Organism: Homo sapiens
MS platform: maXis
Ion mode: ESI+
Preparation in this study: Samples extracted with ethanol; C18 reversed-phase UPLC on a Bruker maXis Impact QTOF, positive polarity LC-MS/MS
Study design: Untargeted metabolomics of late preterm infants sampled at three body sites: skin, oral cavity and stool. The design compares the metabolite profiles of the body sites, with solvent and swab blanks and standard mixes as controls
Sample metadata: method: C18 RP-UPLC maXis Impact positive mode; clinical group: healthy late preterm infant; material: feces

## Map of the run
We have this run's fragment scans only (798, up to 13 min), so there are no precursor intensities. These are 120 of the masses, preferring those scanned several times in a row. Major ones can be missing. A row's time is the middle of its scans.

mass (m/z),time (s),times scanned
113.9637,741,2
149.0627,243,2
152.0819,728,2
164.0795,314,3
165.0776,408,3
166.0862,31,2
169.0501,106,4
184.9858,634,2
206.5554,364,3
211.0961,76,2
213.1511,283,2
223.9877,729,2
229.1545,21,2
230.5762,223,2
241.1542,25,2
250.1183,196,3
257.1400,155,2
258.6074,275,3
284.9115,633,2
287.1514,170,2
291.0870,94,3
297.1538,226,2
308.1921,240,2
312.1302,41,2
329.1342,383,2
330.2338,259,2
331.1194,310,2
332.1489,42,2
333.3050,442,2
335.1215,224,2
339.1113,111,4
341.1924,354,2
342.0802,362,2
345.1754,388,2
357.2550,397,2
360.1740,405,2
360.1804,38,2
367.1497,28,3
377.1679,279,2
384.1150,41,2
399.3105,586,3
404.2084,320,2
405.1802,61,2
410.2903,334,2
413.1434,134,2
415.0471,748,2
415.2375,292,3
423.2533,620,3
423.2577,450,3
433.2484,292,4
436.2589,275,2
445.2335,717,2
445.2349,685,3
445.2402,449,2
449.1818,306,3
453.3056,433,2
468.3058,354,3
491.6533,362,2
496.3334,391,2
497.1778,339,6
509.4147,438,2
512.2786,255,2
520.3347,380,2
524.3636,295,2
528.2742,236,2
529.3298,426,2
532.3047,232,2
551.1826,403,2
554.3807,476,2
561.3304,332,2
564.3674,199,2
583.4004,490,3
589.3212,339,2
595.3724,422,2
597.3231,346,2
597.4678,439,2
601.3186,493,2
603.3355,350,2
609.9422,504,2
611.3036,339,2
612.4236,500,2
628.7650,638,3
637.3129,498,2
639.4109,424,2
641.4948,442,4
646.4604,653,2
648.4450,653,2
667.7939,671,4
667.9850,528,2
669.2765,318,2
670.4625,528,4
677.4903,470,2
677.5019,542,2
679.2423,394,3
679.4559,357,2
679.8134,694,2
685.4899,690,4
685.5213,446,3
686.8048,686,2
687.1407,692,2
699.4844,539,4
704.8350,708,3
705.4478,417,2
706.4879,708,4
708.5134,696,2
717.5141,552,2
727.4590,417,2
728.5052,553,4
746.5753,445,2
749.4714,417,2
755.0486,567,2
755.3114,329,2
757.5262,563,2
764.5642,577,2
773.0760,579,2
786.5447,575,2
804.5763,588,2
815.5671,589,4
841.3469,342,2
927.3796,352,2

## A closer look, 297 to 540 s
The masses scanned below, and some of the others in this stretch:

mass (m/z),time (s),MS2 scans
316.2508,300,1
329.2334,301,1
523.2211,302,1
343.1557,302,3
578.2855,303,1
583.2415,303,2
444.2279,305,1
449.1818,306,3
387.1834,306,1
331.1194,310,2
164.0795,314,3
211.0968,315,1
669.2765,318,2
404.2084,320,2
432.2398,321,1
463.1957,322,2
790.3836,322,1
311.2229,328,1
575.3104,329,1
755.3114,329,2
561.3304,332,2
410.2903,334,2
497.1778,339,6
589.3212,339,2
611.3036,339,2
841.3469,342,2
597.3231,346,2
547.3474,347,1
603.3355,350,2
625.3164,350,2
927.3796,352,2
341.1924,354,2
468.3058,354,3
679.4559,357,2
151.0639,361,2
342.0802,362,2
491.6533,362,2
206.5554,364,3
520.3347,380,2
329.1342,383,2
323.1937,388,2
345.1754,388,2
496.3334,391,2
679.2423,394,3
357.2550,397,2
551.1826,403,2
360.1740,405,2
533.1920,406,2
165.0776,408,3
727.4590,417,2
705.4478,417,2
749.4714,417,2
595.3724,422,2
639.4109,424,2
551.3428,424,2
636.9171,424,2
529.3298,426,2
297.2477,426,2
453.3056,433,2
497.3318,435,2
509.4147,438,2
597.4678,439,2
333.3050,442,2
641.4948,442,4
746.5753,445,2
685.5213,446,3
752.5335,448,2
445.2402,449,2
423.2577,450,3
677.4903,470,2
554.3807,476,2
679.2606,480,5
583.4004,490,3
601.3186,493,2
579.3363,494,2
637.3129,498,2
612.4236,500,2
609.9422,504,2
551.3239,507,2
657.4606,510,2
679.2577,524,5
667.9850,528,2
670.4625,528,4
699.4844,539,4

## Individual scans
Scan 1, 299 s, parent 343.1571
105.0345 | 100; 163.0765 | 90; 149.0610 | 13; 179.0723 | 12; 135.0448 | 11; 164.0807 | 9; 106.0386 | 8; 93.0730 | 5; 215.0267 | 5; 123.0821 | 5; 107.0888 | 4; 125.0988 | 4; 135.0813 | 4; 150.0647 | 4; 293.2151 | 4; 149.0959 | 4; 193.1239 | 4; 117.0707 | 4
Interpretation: Fragments: 163.0765 C10H11O2+, 105.0345 C7H5O+. Ion C20H23O5+, likely [M+H]+ of C20H22O5; structure open. Estimated probability 0.80.

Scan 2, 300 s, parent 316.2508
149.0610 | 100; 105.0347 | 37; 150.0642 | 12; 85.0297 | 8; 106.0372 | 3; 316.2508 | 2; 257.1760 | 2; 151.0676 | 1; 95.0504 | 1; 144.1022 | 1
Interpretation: Fragments: 149.0610 C9H9O2+, 105.0347 C7H5O+, 85.0297 C4H5O2+. Tentative composition C17H34NO4+. Estimated probability 0.69.

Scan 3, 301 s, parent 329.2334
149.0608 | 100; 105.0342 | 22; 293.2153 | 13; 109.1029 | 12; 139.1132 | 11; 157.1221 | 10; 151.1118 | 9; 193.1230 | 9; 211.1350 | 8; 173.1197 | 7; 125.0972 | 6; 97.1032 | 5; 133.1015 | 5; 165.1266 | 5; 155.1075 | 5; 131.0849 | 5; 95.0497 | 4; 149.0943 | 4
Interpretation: Fragment formulas: 293.2153 C18H29O3+, 149.0608 C9H9O2+, 105.0342 C7H5O+. Tentatively the lipid FA 18:2;O3 (C18H32O5, [M+H]+). Estimated probability 0.57.

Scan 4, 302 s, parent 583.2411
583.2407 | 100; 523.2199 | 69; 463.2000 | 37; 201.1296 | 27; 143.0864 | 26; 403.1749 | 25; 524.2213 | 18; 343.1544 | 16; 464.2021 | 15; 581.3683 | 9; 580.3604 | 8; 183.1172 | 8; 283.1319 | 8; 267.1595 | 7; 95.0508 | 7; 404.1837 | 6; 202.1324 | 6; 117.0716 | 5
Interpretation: Fragments: 403.1749 C20H28NaO7+, 201.1296 C14H17O+, 143.0864 C11H11+. Tentative composition C26H40NaO13+. Estimated probability 0.58.

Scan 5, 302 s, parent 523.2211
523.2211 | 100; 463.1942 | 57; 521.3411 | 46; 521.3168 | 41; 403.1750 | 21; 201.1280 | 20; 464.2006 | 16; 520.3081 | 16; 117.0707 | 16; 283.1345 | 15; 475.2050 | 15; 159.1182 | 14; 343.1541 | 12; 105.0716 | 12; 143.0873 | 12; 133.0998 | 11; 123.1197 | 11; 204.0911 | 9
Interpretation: Ion C24H36NaO11+, likely [M+Na]+ of C24H36O11; structure open. A better scan would help confirm this. Estimated probability 0.85.

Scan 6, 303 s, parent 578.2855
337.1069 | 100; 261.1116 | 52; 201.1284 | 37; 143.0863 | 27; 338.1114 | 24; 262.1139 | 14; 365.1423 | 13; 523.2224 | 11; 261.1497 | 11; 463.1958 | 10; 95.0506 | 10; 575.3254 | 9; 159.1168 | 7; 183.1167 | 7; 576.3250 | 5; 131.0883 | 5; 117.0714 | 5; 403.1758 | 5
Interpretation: Ion C26H44NO13+, likely [M+NH4]+ of C26H40O13; structure open. A better scan would help confirm this. Estimated probability 0.84.

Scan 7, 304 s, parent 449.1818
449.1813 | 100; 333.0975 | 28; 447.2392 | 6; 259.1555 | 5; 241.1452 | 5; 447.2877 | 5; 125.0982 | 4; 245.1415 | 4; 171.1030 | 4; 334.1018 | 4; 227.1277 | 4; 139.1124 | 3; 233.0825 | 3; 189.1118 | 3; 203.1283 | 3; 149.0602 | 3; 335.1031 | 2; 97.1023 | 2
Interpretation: Tentative composition C21H30NaO9+. A better scan would help confirm this. Estimated probability 0.85.

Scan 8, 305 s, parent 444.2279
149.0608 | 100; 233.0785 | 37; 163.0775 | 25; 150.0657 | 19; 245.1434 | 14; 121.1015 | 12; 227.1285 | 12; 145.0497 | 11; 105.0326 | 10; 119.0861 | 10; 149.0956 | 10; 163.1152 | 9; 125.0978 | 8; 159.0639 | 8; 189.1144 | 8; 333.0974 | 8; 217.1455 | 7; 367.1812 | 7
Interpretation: Ion C21H34NO9+, likely [M+NH4]+ of C21H30O9; structure open. A better scan would help confirm this. Estimated probability 0.71.

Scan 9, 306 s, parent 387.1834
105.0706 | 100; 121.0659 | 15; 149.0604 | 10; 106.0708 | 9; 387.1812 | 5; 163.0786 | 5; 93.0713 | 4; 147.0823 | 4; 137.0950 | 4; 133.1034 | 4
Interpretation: Tentatively Cc1ccc(C2OC3COC(c4ccc(C)cc4)OC3C(C(O)CO)O2)cc1 (C22H26O6, [M+H]+). Estimated probability 0.50.
Candidates for C22H26O6 [M+H]+, with the chance of each:
Cc1ccc(C2OC3COC(c4ccc(C)cc4)OC3C(C(O)CO)O2)cc1, p=50%
Cc1ccc(C2OCC(C3OC(c4ccc(C)cc4)OC3C(O)CO)O2)cc1, p=5%
Cc1ccc(C2OCC(C(O)C(O)C3COC(c4ccc(C)cc4)O3)O2)cc1, p=4%
none of these, p=41%

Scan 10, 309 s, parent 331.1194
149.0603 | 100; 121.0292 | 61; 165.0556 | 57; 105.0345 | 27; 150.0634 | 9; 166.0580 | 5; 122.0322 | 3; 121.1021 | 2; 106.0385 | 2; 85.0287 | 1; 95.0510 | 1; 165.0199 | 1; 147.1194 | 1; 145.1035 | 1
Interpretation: Ion C18H19O6+, likely [M+H]+ of C18H18O6; structure open. Estimated probability 0.93. Class: Benzene and substituted derivatives. A better scan would help confirm this.
Candidates for C18H18O6 [M+H]+, with the chance of each:
O=C(OCCOCCOC(=O)c1ccc(O)cc1)c1ccccc1 (in silico), p=15%
O=C(OCCOCCOC(=O)c1ccccc1O)c1ccccc1 (in silico), p=6%
none of these, p=79%

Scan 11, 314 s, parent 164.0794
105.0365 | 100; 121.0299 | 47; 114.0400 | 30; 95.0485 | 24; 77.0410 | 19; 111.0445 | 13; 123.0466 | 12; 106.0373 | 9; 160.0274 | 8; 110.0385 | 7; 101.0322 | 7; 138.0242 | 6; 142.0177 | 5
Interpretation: Tentative composition C10H11O2+. What was isolated is the M+1 isotope of that ion.

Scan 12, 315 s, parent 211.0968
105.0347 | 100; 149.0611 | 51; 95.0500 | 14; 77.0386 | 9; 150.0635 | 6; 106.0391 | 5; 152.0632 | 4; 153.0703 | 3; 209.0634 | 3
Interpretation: [M+H]+ of C11H14O4, probably 2-(2-Hydroxyethoxy)ethyl benzoate, O=C(OCCOCCO)c1ccccc1. Estimated probability 0.75.
Candidates for C11H14O4 [M+H]+, with the chance of each:
2-(2-Hydroxyethoxy)ethyl benzoate, O=C(OCCOCCO)c1ccccc1, p=75%
none of these, p=25%

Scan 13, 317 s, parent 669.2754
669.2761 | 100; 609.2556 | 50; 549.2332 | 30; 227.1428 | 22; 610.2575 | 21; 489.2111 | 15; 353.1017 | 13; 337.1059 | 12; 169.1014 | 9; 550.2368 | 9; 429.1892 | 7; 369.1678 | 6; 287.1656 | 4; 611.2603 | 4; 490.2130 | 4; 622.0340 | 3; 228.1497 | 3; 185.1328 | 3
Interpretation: Fragments: 489.2111 C24H34NaO9+, 429.1892 C22H30NaO7+, 369.1678 C20H26NaO5+. Tentative composition C30H46NaO15+. Estimated probability 0.69.

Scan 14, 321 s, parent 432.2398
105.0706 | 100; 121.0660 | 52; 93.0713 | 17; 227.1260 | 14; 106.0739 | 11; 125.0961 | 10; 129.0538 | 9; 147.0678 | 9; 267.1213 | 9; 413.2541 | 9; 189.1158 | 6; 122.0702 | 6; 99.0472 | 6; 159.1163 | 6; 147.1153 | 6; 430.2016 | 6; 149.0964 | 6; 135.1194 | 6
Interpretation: Fragments: 121.0660 C8H9O+, 105.0706 C8H9+, 93.0713 C7H9+. Tentative composition C24H34NO6+. Estimated probability 0.54.

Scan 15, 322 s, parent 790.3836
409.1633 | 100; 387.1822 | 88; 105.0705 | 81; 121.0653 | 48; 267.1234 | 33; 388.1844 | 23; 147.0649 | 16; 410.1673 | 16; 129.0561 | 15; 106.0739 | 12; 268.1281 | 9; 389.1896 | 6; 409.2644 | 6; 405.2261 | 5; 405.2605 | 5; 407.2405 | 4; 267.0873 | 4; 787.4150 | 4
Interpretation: Tentative composition C44H56NO12+. Another ion of the same compound would help confirm this. Estimated probability 0.55.

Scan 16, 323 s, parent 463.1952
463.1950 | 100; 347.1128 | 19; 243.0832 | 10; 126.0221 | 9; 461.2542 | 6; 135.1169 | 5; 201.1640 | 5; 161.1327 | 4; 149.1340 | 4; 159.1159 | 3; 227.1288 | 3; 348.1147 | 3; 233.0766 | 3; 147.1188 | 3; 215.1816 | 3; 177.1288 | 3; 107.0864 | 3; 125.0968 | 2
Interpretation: Tentative composition C22H32NaO9+. A better scan would help confirm this. Estimated probability 0.78.

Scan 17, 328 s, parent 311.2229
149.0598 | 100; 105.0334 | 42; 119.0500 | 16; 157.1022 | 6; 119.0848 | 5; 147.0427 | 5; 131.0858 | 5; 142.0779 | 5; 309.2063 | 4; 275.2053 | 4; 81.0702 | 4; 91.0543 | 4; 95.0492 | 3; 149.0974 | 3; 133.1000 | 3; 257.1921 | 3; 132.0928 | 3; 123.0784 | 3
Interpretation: The ion is C18H31O4+. A better scan would help confirm this. Estimated probability 0.95.

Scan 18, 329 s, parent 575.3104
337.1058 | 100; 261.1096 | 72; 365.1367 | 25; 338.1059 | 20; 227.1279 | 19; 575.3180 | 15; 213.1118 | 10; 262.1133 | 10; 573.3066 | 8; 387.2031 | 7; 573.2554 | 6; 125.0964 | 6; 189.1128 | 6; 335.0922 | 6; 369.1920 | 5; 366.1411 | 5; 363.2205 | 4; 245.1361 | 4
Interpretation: Tentative composition C28H47O12+. A better scan would help confirm this. Some main peaks are unassigned, so the spectrum may be mixed.

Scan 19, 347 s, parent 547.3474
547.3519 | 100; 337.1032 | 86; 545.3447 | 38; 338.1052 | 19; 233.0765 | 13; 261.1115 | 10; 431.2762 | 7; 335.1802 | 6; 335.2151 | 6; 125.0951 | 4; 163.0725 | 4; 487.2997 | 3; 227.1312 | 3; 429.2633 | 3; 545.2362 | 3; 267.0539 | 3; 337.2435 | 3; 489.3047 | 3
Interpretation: Tentative composition C28H51O10+. A better scan would help confirm this. Some main peaks are unassigned, so the spectrum may be mixed.

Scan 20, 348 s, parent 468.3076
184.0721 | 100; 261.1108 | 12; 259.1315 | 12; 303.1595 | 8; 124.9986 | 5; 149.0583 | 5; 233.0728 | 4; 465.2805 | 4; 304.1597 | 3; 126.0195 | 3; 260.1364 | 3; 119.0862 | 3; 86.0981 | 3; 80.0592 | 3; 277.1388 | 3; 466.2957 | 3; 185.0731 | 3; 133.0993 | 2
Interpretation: The ion is C22H47NO7P+. Estimated probability 0.93. Class: Glycerophospholipids. A better scan would help confirm this.

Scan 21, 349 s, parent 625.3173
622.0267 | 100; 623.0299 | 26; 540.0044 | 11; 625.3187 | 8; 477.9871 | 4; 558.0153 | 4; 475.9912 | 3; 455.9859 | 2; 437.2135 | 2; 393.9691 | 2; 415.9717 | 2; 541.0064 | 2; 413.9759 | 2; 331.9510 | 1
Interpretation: Tentative composition C30H50NaO12+. A better scan would help confirm this. Some main peaks are unassigned, so the spectrum may be mixed.

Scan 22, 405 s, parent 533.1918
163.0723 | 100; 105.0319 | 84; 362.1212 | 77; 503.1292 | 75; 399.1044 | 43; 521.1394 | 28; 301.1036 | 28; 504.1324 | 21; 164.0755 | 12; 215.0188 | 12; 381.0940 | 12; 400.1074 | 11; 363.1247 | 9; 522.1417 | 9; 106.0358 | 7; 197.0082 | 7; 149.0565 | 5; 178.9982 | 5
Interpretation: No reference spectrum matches. Ranked ion formulas (unconfirmed): C27H30N2NaO8+ 0.08.

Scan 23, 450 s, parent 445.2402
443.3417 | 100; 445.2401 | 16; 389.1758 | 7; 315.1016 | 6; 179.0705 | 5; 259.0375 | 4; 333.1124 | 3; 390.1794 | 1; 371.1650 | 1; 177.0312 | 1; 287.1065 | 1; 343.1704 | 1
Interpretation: Assigned ions: 389.1758 C16H31NaO7P+, 315.1016 C12H21NaO6P+. Tentative composition C20H39NaO7P+. Some main peaks are unassigned, so the spectrum may be mixed.

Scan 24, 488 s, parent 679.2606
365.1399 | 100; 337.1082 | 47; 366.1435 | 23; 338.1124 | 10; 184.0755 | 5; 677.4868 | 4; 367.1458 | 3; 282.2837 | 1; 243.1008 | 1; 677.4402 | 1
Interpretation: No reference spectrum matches. Ranked ion formulas (unconfirmed): C33H43O15+ 0.40; C31H44NaO15+ 0.10.

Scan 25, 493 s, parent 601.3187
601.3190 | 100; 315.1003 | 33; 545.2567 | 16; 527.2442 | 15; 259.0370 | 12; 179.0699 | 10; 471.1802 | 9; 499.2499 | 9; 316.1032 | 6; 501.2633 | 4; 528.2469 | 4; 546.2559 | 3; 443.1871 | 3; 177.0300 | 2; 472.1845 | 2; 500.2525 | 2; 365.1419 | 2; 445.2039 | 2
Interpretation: Ion C28H51NaO10P+, likely [M+Na]+ of C28H51O10P; structure open. A better scan would help confirm this. Estimated probability 0.74.

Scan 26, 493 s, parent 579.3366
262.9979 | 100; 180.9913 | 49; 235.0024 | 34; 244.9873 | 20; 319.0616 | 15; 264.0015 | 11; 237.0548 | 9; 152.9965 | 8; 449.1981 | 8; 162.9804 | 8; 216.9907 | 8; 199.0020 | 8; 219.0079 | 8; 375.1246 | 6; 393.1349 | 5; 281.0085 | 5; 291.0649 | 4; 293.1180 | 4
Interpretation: Appears at about the same time as scan 25, and the two masses fit one molecule, C28H51O10P, as [M+Na]+ there and [M+H]+ here. That would make the ion C28H52O10P+.

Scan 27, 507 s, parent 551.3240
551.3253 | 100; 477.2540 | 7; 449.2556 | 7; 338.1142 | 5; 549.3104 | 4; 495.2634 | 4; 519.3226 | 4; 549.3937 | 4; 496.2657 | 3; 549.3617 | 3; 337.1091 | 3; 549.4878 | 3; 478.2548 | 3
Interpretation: Tentative composition C33H44FN2O4+. A better scan would help confirm this. Estimated probability 0.70.
Candidates for C33H43FN2O4 [M+H]+, with the chance of each:
Cc1nc2c(cc(C3CCC(C)(C)CC3)n2C)c(-c2cc(F)c3c(c2C)CCCO3)c1C(OC(C)(C)C)C(=O)O, p=27%
none of these, p=73%

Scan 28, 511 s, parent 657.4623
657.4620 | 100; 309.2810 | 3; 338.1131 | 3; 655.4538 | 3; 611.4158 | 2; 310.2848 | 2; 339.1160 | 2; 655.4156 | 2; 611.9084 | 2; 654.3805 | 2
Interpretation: Tentative composition C34H66NaO10+. A better scan would help confirm this.

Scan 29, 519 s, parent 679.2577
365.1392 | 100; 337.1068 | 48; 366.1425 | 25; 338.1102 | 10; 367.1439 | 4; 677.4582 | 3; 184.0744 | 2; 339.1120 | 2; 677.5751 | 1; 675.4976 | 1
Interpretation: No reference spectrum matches. Ranked ion formulas (unconfirmed): C33H43O15+ 0.26; C31H44NaO15+ 0.12.

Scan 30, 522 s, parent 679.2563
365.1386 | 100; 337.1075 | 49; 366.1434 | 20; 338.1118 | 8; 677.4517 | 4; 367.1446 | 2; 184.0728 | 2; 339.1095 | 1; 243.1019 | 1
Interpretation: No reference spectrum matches. Ranked ion formulas (unconfirmed): C40H39O10+ 0.14.

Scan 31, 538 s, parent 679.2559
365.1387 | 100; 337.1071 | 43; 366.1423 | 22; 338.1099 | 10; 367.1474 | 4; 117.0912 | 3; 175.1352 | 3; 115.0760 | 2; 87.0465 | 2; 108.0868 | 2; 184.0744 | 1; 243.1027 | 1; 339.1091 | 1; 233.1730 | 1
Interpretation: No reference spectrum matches. Ranked ion formulas (unconfirmed): C33H43O15+ 0.18; C40H39O10+ 0.14.

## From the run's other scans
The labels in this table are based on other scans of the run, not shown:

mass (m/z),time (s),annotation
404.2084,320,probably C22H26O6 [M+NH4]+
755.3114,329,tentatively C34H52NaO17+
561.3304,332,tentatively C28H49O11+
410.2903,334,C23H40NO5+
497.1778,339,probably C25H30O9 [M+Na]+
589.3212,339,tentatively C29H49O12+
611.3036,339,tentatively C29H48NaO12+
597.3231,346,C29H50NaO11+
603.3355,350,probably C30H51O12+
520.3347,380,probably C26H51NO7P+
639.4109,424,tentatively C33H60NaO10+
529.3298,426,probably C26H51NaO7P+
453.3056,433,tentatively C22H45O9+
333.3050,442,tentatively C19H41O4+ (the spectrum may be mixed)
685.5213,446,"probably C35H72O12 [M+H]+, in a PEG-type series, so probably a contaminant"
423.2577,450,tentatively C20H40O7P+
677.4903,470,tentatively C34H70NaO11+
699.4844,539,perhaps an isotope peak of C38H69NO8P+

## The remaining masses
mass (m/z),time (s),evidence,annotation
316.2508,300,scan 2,tentatively C17H34NO4+
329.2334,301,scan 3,"tentatively FA 18:2;O3, C18H32O5 [M+H]+"
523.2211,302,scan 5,probably C24H36O11 [M+Na]+
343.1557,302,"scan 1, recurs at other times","probably C20H22O5 [M+H]+ (perhaps background, or a peak's tail)"
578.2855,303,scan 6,probably C26H40O13 [M+NH4]+
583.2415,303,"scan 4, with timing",probably [M+Na]+ of the molecule that gives 578.2855 (C26H40O13)
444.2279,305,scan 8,probably C21H30O9 [M+NH4]+
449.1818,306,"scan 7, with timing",probably [M+Na]+ of the molecule that gives 444.2279 (C21H30O9)
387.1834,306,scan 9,"tentatively Cc1ccc(C2OC3COC(c4ccc(C)cc4)OC3C(C(O)CO)O2)cc1, C22H26O6 [M+H]+"
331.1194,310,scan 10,probably C18H18O6 [M+H]+
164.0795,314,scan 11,perhaps an isotope peak of C10H11O2+
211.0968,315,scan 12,"likely 2-(2-Hydroxyethoxy)ethyl benzoate, C11H14O4 [M+H]+, usually a lab contaminant"
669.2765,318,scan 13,tentatively C30H46NaO15+
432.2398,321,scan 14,tentatively C24H34NO6+
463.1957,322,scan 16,tentatively C22H32NaO9+
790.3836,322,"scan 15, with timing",probably [2M+NH4]+ of the molecule that gives 404.2084 (C22H26O6)
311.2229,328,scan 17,probably C18H31O4+
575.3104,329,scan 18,tentatively C28H47O12+ (the spectrum may be mixed)
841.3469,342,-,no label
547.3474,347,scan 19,tentatively C28H51O10+ (the spectrum may be mixed)
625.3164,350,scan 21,tentatively C30H50NaO12+ (the spectrum may be mixed)
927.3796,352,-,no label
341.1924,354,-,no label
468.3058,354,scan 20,probably C22H47NO7P+
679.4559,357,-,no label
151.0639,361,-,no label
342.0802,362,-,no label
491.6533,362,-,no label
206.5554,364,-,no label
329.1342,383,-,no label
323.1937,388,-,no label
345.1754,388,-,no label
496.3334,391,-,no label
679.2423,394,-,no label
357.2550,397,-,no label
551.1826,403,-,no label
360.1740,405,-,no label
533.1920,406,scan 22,no label
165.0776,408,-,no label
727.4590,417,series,"likely an ethoxylated polymer, one of a series with steps of C2H4O"
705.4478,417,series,"likely an ethoxylated polymer, one of a series with steps of C2H4O"
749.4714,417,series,"likely an ethoxylated polymer, one of a series with steps of C2H4O"
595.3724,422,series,"likely an ethoxylated polymer, one of a series with steps of C2H4O"
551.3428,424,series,"likely an ethoxylated polymer, one of a series with steps of C2H4O"
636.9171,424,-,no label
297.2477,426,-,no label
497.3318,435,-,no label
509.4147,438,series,"likely an ethoxylated polymer, one of a series with steps of C2H4O"
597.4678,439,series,"likely an ethoxylated polymer, one of a series with steps of C2H4O"
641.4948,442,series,"likely an ethoxylated polymer, one of a series with steps of C2H4O"
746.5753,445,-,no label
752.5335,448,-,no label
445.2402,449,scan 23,tentatively C20H39NaO7P+ (the spectrum may be mixed)
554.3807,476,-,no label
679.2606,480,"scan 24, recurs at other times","no label (perhaps background, or a peak's tail)"
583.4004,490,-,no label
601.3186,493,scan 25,probably C28H51O10P [M+Na]+
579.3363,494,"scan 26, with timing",probably [M+H]+ of the molecule that gives 601.3186 (C28H51O10P)
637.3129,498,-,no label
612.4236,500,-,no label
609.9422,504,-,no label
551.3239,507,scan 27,tentatively C33H44FN2O4+
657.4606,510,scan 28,tentatively C34H66NaO10+
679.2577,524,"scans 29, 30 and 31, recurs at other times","no label (perhaps background, or a peak's tail)"
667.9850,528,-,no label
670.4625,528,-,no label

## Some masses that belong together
- At 303 s, 2 masses probably come from one molecule, C26H40O13: 578.2855 [M+NH4]+ and 583.2415 [M+Na]+.
- At 305 s, 2 masses probably come from one molecule, C21H30O9: 444.2279 [M+NH4]+ and 449.1818 [M+Na]+.
- At 320 s, 2 masses probably come from one molecule, C22H26O6: 404.2084 [M+NH4]+ and 790.3836 [2M+NH4]+.
- At 493 s, 2 masses probably come from one molecule, C28H51O10P: 601.3186 [M+Na]+ and 579.3363 [M+H]+.